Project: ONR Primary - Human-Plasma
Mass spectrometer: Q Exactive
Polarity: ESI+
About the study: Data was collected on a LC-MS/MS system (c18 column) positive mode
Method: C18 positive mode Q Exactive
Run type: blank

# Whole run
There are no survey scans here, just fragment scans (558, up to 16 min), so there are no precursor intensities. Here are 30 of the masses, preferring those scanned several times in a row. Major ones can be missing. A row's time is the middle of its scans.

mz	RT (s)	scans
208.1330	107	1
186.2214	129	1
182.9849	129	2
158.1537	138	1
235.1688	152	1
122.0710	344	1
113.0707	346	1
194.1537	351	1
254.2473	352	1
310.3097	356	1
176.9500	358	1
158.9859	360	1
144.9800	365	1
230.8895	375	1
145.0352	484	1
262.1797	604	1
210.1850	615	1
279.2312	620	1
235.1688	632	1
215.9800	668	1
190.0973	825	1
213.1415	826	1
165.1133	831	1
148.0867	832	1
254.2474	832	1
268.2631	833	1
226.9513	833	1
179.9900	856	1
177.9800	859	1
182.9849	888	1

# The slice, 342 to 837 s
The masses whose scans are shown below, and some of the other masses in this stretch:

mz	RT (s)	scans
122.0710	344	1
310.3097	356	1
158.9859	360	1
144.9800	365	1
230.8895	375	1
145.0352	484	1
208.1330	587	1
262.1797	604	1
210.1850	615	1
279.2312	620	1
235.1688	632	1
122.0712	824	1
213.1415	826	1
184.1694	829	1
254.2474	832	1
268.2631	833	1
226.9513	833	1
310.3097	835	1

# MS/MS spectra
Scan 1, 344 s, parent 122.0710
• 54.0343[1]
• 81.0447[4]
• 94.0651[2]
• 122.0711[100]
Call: Composition C6H8N3+; not identified further.
Peak assignments: 54.0343 = C3H4N+; 81.0447 = C4H5N2+; 122.0711 = C6H8N3+ precursor

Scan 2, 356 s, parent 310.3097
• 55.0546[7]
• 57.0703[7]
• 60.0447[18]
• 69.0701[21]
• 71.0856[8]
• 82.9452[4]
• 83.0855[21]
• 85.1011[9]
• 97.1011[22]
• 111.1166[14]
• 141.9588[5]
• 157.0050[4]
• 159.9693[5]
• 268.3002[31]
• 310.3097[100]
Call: Composition C20H40NO+; not identified further.
Peak assignments: 55.0546 = C4H7+; 57.0703 = C4H9+; 60.0447 = C2H6NO+; 69.0701 = C5H9+; 71.0856 = C5H11+; 83.0855 = C6H11+; 85.1011 = C6H13+; 97.1011 = C7H13+; 111.1166 = C8H15+; 268.3002 = C18H38N+; 310.3097 = C20H40NO+ precursor

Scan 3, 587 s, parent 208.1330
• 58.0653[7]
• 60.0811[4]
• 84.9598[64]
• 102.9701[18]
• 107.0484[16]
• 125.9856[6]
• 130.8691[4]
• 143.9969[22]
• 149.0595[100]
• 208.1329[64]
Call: Composition C12H18NO2+; not identified further.
Peak assignments: 58.0653 = C3H8N+; 60.0811 = C3H10N+; 107.0484 = C7H7O+; 149.0595 = C9H9O2+; 208.1329 = C12H18NO2+ precursor
Possible structures for C12H17NO2 [M]+ (probability): Phenylalanine betaine, C[N+](C)(C)C(Cc1ccccc1)C(=O)[O-] 12%; none of these 88%

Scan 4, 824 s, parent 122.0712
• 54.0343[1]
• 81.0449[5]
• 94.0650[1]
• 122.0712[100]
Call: Composition C6H8N3+; not identified further.
Peak assignments: 54.0343 = C3H4N+; 81.0449 = C4H5N2+; 122.0712 = C6H8N3+ precursor

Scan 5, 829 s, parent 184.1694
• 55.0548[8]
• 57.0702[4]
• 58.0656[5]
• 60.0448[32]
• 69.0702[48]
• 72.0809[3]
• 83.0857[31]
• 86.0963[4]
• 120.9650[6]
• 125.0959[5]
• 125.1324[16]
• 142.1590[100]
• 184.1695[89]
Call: Composition C11H22NO+; not identified further.
Peak assignments: 55.0548 = C4H7+; 57.0702 = C4H9+; 58.0656 = C3H8N+; 60.0448 = C2H6NO+; 69.0702 = C5H9+; 83.0857 = C6H11+; 125.0959 = C8H13O+; 125.1324 = C9H17+; 142.1590 = C9H20N+; 184.1695 = C11H22NO+ precursor

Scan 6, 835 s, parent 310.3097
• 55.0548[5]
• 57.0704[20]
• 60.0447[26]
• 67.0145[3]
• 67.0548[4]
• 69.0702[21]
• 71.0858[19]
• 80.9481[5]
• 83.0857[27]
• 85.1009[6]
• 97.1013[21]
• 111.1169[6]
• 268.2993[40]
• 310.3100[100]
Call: Composition C20H40NO+; not identified further.
Peak assignments: 55.0548 = C4H7+; 57.0704 = C4H9+; 60.0447 = C2H6NO+; 67.0548 = C5H7+; 69.0702 = C5H9+; 71.0858 = C5H11+; 83.0857 = C6H11+; 85.1009 = C6H13+; 97.1013 = C7H13+; 111.1169 = C8H15+; 268.2993 = C18H38N+; 310.3100 = C20H40NO+ precursor

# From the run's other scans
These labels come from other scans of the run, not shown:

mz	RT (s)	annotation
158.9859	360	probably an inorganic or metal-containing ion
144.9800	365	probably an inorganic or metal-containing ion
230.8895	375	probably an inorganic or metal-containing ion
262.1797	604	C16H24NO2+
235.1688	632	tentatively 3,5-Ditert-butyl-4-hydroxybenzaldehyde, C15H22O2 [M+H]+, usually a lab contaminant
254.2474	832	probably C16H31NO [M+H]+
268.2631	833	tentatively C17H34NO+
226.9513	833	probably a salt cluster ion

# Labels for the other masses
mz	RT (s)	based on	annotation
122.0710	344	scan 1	C6H8N3+
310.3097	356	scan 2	C20H40NO+
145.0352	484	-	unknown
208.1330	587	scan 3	C12H18NO2+
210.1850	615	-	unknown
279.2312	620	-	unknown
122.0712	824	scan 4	C6H8N3+
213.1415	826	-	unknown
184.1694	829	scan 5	C11H22NO+
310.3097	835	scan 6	C20H40NO+